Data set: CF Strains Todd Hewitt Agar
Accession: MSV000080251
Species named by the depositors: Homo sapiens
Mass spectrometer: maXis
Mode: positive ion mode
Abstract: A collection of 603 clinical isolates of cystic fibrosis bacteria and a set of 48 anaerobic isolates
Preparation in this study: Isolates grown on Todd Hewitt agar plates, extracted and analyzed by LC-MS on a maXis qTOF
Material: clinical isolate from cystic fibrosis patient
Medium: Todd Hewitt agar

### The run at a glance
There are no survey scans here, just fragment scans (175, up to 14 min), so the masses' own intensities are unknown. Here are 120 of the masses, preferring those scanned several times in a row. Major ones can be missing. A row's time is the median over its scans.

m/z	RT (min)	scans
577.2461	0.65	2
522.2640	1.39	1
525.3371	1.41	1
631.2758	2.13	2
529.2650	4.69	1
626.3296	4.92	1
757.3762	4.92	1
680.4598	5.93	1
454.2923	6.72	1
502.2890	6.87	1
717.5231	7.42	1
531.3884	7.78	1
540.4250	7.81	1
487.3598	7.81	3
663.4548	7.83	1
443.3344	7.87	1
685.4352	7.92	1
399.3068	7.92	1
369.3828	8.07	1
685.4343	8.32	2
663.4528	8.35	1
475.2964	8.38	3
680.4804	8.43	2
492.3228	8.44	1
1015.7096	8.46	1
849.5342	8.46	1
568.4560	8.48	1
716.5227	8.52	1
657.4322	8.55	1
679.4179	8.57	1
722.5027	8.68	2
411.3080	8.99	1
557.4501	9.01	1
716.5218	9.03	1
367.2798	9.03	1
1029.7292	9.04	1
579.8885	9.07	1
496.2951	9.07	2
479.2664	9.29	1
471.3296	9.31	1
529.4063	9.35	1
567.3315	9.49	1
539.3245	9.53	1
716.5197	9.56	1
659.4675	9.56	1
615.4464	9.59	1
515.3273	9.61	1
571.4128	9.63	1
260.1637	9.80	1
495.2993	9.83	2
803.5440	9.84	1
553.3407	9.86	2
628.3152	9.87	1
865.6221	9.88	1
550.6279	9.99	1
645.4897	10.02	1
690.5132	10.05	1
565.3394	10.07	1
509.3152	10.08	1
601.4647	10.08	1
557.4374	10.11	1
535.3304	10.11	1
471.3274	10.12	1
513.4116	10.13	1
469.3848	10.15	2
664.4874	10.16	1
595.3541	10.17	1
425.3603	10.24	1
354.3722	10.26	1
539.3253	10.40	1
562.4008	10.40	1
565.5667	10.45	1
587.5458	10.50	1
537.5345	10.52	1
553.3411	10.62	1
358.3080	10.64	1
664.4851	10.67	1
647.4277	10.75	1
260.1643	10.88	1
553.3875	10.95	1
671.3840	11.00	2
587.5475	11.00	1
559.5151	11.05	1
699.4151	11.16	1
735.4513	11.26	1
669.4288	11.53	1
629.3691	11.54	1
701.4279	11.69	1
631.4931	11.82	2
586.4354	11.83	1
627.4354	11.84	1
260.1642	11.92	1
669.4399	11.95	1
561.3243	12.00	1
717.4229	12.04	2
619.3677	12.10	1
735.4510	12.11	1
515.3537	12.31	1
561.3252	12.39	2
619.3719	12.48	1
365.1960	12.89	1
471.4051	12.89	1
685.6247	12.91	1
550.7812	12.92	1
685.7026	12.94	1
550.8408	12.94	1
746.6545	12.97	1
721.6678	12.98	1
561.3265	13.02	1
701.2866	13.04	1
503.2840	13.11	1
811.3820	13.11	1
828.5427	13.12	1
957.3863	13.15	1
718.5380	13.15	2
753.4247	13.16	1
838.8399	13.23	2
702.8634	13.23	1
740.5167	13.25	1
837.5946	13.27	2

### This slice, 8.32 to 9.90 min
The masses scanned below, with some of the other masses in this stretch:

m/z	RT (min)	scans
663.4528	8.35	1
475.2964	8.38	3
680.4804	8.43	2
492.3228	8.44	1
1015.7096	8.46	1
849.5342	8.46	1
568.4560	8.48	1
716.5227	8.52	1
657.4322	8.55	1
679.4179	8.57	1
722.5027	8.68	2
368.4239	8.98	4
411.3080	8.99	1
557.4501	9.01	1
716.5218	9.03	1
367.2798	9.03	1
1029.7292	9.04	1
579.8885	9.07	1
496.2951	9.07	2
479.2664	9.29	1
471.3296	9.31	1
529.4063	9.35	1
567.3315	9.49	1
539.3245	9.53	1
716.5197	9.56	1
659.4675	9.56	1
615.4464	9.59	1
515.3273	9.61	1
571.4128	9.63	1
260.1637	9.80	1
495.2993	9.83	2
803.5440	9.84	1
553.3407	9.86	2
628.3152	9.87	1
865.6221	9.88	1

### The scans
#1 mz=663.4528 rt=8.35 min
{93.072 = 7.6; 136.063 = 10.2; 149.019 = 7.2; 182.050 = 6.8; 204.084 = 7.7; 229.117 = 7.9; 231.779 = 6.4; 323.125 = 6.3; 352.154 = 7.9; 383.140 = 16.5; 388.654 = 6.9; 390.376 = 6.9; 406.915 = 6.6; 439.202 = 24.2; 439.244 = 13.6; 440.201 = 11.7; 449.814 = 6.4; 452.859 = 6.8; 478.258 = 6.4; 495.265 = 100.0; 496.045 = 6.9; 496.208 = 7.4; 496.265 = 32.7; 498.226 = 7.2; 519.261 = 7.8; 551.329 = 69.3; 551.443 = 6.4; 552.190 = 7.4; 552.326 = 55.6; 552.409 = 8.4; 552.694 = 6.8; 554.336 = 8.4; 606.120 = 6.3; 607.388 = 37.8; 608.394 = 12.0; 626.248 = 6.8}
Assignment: [M+H]+ of C42H63O4P; best candidate, uncertain: Tris(2,4-di-tert-butylphenyl)phosphate, CC(C)(C)c1ccc(OP(=O)(Oc2ccc(C(C)(C)C)cc2C(C)(C)C)Oc2ccc(C(C)(C)C)cc2C(C)(C)C)c(C(C)(C)C)c1. Estimated probability 0.55.
Possible structures for C42H63O4P [M+H]+ (probability): Tris(2,4-di-tert-butylphenyl)phosphate, CC(C)(C)c1ccc(OP(=O)(Oc2ccc(C(C)(C)C)cc2C(C)(C)C)Oc2ccc(C(C)(C)C)cc2C(C)(C)C)c(C(C)(C)C)c1: 0.55; other: 0.45
Peaks: m/z 607.388 C38H56O4P+ (loss of C4H8); m/z 551.329 C34H48O4P+; m/z 495.265 C30H40O4P+; m/z 439.202 C26H32O4P+; m/z 383.140 C22H24O4P+

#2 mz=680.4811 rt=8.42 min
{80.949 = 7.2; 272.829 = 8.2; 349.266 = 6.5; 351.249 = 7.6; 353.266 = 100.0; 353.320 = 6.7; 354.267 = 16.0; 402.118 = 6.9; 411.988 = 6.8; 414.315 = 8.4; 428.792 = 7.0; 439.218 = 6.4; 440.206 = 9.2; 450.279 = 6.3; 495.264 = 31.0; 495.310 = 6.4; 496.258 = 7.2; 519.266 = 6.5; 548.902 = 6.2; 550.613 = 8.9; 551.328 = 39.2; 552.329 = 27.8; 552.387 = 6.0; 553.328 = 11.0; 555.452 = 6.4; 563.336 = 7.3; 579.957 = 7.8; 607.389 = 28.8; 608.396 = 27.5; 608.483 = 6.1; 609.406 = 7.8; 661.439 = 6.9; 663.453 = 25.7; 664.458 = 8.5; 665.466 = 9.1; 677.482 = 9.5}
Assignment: Appears at about the same time as scan 1, and the two masses fit one molecule, C42H63O4P, as [M+H]+ there and [M+NH4]+ here. So this ion is probably C42H67NO4P+.
Peaks: m/z 663.453 C42H64O4P+ (loss of NH3); m/z 609.406 C38H58O4P+ (loss of C4H9N); m/z 607.389 C38H56O4P+ (loss of C4H11N); m/z 551.328 C34H48O4P+; m/z 496.258 C29H39NO4P+; m/z 495.264 C30H40O4P+; m/z 450.279 C25H41NO4P+; m/z 353.320 C26H41+

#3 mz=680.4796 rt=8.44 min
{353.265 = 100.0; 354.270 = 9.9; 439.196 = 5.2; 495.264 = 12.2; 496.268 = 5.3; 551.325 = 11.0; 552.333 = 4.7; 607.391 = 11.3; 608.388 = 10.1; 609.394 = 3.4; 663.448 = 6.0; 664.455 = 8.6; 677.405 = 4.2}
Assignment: Appears at about the same time as scan 1, and the two masses fit one molecule, C42H63O4P, as [M+H]+ there and [M+NH4]+ here. That would make the ion C42H67NO4P+.

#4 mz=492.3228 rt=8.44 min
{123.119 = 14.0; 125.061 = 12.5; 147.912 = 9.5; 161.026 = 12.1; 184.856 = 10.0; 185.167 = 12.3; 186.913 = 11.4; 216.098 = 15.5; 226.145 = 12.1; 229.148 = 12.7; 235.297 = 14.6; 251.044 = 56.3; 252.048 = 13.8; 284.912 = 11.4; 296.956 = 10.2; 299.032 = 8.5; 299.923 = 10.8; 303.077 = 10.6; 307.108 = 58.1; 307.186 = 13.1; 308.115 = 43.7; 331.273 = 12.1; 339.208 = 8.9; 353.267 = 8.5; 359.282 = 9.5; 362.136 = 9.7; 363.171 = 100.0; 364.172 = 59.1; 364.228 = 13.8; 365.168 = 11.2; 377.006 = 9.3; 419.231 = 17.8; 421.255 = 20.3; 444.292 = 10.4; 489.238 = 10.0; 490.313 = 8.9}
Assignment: Tentative composition C28H47NO4P+. This ion alone may not settle the call. Estimated probability 0.84.
Peaks: m/z 419.231 C24H36O4P+ (loss of C4H11N); m/z 363.171 C20H28O4P+; m/z 339.208 C19H32O3P+; m/z 307.108 C16H20O4P+; m/z 251.044 C12H12O4P+

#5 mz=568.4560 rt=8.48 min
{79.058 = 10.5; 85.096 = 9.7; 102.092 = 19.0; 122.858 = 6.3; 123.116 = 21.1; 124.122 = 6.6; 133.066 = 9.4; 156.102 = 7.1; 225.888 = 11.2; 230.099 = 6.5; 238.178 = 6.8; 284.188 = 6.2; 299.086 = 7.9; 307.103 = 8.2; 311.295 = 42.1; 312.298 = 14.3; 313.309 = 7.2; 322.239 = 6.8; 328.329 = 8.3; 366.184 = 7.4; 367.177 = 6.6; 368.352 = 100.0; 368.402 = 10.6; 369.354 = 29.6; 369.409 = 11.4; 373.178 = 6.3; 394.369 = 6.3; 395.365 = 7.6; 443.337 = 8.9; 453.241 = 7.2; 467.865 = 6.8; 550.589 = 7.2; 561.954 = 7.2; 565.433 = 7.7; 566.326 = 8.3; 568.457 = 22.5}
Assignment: Ion C33H62NO6+, likely [M+H]+ of C33H61NO6; structure open. A better scan would help confirm this. Estimated probability 0.78.
Possible structures for C33H61NO6 [M+H]+ (probability): CCCCCCCCCCCCCCCCCC(=O)OCCN1C(C)(C)CC(OC(=O)CCC(=O)O)CC1(C)C (in silico): 0.15; other: 0.85
Peaks: m/z 568.457 precursor; m/z 443.337 C25H47O6+; m/z 394.369 C25H48NO2+; m/z 369.409 C25H53O+; m/z 368.352 C23H46NO2+; m/z 322.239 C19H32NO3+; m/z 313.309 C20H41O2+; m/z 311.295 C20H39O2+; m/z 238.178 C14H24NO2+; m/z 156.102 C8H14NO2+; m/z 133.066 C9H9O+; m/z 123.116 C9H15+; m/z 102.092 C5H12NO+

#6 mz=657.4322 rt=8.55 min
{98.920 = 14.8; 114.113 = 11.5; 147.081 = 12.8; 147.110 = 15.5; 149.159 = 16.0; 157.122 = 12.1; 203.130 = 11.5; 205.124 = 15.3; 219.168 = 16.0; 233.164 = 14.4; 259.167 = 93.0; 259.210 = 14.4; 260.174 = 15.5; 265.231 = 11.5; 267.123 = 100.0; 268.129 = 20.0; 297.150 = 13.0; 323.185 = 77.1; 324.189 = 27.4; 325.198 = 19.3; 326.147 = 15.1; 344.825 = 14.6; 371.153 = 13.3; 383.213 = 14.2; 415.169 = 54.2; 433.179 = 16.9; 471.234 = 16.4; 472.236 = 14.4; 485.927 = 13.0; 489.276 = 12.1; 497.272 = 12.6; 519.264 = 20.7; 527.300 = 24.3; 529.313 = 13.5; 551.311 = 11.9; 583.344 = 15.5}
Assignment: Tentative composition C39H61O8+. A better scan would help confirm this. Estimated probability 0.72.
Possible structures for C39H60O8 [M+H]+ (probability): CC(C)(C)c1cc(CCC(=O)OCC(CO)(CO)COC(=O)CCc2cc(C(C)(C)C)c(O)c(C(C)(C)C)c2)cc(C(C)(C)C)c1O: 0.28; CC(C)(C)c1cc(CCC(=O)OCC(C)(COC(=O)CCc2cc(C(C)(C)C)c(O)c(C(C)(C)C)c2)C(O)O)cc(C(C)(C)C)c1O: 0.07; CC(C)(C)c1cc(CCC(=O)OCOCCCOCOC(=O)CCc2cc(C(C)(C)C)c(O)c(C(C)(C)C)c2)cc(C(C)(C)C)c1O: 0.03; other: 0.62
Peaks: m/z 529.313 C31H45O7+; m/z 527.300 C31H43O7+; m/z 471.234 C27H35O7+; m/z 325.198 C18H29O5+; m/z 323.185 C18H27O5+; m/z 297.150 C19H21O3+; m/z 267.123 C14H19O5+; m/z 259.167 C17H23O2+; m/z 157.122 C9H17O2+; m/z 147.081 C10H11O+

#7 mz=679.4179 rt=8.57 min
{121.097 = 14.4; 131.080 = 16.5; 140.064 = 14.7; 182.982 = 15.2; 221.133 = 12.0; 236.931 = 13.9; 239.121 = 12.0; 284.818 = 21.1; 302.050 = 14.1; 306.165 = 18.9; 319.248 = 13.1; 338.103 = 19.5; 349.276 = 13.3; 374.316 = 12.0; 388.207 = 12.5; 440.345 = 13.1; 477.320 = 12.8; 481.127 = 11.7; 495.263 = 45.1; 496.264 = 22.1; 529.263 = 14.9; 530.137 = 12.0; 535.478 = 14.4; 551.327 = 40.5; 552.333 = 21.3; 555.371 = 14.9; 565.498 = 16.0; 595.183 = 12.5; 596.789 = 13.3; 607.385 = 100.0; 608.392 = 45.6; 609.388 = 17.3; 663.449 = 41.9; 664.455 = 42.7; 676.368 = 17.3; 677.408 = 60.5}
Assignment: Tentative composition C39H60NaO8+. This ion alone may not settle the call. Much of the strong signal is not assigned to this ion.

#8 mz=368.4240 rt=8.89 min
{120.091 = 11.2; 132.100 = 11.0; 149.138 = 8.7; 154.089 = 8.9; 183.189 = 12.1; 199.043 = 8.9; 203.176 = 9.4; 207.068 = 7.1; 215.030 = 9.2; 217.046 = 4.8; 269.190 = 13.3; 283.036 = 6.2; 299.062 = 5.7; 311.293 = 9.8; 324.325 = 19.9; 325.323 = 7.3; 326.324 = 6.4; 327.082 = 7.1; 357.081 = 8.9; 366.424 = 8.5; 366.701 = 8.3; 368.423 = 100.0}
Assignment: Tentative composition C25H54N+. A better scan would help confirm this.

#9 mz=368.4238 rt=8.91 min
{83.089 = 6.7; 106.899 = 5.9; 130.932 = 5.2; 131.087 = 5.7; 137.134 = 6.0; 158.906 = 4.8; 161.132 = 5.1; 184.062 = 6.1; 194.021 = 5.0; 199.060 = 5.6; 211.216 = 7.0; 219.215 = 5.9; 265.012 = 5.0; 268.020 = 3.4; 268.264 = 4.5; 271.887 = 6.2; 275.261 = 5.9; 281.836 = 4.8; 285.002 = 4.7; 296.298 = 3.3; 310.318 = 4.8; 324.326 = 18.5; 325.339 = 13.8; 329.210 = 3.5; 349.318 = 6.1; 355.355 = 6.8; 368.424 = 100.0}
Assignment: Tentative composition C25H54N+. A better scan would help confirm this.

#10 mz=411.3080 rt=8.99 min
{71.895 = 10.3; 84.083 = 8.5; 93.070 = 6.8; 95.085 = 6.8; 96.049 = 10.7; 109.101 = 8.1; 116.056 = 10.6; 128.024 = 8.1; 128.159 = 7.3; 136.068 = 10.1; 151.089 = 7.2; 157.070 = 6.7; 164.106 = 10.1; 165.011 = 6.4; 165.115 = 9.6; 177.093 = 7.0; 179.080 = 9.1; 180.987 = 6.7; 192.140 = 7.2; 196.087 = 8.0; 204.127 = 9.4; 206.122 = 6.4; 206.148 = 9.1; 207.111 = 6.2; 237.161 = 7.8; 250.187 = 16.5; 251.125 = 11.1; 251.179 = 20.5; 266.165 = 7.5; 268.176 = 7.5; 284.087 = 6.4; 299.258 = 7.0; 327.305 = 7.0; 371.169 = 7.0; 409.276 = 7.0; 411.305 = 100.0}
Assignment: Tentative composition C22H44NaO5+. This ion alone may not settle the call.

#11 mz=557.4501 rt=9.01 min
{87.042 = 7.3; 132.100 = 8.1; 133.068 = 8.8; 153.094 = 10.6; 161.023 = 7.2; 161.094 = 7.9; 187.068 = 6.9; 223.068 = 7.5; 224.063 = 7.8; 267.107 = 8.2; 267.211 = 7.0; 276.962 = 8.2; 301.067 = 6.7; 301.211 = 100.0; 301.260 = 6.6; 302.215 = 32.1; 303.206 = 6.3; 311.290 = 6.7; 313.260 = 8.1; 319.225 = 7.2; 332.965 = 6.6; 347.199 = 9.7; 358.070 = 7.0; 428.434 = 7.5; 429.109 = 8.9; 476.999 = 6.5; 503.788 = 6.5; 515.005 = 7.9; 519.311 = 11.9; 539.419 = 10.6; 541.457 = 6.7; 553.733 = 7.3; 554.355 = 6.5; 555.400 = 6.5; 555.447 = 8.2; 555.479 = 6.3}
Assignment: Tentative composition C31H61N2O6+. A better scan would help confirm this. Estimated probability 0.78.
Peaks: m/z 303.206 C18H27N2O2+; m/z 301.211 C15H29N2O4+; m/z 267.211 C20H27+; m/z 161.023 C9H5O3+

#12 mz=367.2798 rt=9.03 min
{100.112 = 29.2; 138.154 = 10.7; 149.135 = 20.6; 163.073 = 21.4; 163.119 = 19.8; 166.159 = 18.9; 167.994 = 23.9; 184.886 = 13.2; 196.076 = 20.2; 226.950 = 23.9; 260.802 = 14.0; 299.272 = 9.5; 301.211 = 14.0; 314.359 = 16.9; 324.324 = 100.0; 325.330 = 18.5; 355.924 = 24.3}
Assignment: Low-mass fragments fit 166.159 C11H20N+, 100.112 C6H14N+. No formula scored well. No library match.

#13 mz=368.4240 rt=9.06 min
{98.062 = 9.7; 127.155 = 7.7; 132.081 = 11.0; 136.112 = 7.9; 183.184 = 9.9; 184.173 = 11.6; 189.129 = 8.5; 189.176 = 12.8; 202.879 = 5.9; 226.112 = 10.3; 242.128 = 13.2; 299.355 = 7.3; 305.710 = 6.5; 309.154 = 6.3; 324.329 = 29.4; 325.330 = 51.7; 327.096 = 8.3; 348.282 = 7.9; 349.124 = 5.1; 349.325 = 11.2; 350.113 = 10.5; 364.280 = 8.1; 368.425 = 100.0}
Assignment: Tentative composition C25H54N+. A better scan would help confirm this. Much of the strong signal is not assigned to this ion.

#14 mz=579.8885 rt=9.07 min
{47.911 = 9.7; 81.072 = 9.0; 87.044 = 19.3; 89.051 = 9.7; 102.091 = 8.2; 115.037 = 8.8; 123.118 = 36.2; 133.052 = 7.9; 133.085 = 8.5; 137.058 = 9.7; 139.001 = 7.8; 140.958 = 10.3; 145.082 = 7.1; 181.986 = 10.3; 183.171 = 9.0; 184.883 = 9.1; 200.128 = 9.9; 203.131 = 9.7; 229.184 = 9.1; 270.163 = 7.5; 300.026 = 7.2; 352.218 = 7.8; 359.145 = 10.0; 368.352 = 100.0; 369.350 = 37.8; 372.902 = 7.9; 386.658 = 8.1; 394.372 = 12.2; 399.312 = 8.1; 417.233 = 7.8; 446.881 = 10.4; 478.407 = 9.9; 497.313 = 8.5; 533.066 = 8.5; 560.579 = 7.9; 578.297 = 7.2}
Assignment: Low-mass fragments fit 123.118 C9H15+, 87.044 C4H7O2+. No formula scored well. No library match.

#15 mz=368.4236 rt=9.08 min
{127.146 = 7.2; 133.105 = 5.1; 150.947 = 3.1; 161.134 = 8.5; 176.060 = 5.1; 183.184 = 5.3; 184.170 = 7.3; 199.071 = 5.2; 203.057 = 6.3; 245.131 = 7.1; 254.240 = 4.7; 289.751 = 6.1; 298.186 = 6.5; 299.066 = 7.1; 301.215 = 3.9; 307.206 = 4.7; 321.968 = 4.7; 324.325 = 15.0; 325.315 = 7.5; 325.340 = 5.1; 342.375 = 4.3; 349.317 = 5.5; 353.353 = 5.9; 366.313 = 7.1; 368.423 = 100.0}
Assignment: Tentative composition C25H54N+. A better scan would help confirm this.

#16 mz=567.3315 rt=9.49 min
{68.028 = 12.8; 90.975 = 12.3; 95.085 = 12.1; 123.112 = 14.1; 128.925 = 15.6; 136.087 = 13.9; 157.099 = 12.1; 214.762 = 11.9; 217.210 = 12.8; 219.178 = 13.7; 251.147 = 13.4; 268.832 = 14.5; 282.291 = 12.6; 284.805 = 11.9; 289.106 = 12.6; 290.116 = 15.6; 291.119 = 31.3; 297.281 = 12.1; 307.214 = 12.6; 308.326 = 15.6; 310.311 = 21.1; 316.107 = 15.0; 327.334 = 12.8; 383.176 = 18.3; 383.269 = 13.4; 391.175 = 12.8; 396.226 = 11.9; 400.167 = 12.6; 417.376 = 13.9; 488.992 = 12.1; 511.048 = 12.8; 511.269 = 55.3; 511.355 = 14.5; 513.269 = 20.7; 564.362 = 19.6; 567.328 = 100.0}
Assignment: Losses from the precursor: C4H8 to 511.269. Low-mass fragments fit 95.085 C7H11+. No formula scored well. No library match.

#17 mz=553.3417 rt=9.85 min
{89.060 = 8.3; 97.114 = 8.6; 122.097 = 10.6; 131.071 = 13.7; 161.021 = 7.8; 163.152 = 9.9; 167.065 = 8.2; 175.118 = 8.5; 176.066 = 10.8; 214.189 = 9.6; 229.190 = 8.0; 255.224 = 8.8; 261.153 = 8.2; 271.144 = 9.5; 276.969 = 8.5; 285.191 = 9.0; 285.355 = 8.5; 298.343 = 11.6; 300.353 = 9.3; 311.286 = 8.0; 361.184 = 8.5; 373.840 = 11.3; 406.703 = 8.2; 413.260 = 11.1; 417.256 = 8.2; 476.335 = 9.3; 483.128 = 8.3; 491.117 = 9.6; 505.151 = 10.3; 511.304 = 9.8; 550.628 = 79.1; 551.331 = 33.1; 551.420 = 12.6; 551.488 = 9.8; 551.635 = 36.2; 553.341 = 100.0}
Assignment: Low-mass fragments fit 122.097 C8H12N+, 89.060 C4H9O2+. No formula scored well. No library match.

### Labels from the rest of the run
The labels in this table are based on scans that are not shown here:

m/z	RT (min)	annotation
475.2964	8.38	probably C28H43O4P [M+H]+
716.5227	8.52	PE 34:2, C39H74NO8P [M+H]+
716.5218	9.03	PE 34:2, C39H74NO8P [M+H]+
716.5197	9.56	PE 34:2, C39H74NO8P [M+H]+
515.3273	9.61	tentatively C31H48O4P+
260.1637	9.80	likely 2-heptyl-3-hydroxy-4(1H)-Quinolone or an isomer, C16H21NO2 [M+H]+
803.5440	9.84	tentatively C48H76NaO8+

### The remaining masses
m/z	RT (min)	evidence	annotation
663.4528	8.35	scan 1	tentatively Tris(2,4-di-tert-butylphenyl)phosphate, C42H63O4P [M+H]+, usually a lab contaminant
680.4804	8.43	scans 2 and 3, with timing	probably [M+NH4]+ of the molecule that gives 663.4528 (tentatively Tris(2,4-di-tert-butylphenyl)phosphate), usually a lab contaminant
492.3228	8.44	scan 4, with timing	probably [M+NH4]+ of the molecule that gives 475.2964 (C28H43O4P)
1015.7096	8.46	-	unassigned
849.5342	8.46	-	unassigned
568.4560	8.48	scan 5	probably C33H61NO6 [M+H]+
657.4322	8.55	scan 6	tentatively C39H61O8+
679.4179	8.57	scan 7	tentatively C39H60NaO8+ (the spectrum may be mixed)
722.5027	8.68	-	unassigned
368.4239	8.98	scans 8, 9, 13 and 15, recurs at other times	tentatively C25H54N+ (perhaps background, or a peak's tail)
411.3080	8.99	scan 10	tentatively C22H44NaO5+
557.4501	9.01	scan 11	tentatively C31H61N2O6+
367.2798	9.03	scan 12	unassigned
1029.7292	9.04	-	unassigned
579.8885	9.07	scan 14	unassigned
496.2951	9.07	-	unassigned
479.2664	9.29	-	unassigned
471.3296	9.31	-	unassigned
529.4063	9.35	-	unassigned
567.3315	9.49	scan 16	unassigned
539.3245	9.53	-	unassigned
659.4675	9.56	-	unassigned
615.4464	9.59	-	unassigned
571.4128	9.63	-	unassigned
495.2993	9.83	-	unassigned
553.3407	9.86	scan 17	unassigned
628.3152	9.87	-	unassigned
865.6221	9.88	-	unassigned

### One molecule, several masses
- At 8.35 min, 2 masses probably come from one molecule, tentatively Tris(2,4-di-tert-butylphenyl)phosphate (C42H63O4P), usually a lab contaminant: 663.4528 [M+H]+ and 680.4804 [M+NH4]+.
- At 8.38 min, 2 masses probably come from one molecule, C28H43O4P: 475.2964 [M+H]+ and 492.3228 [M+NH4]+.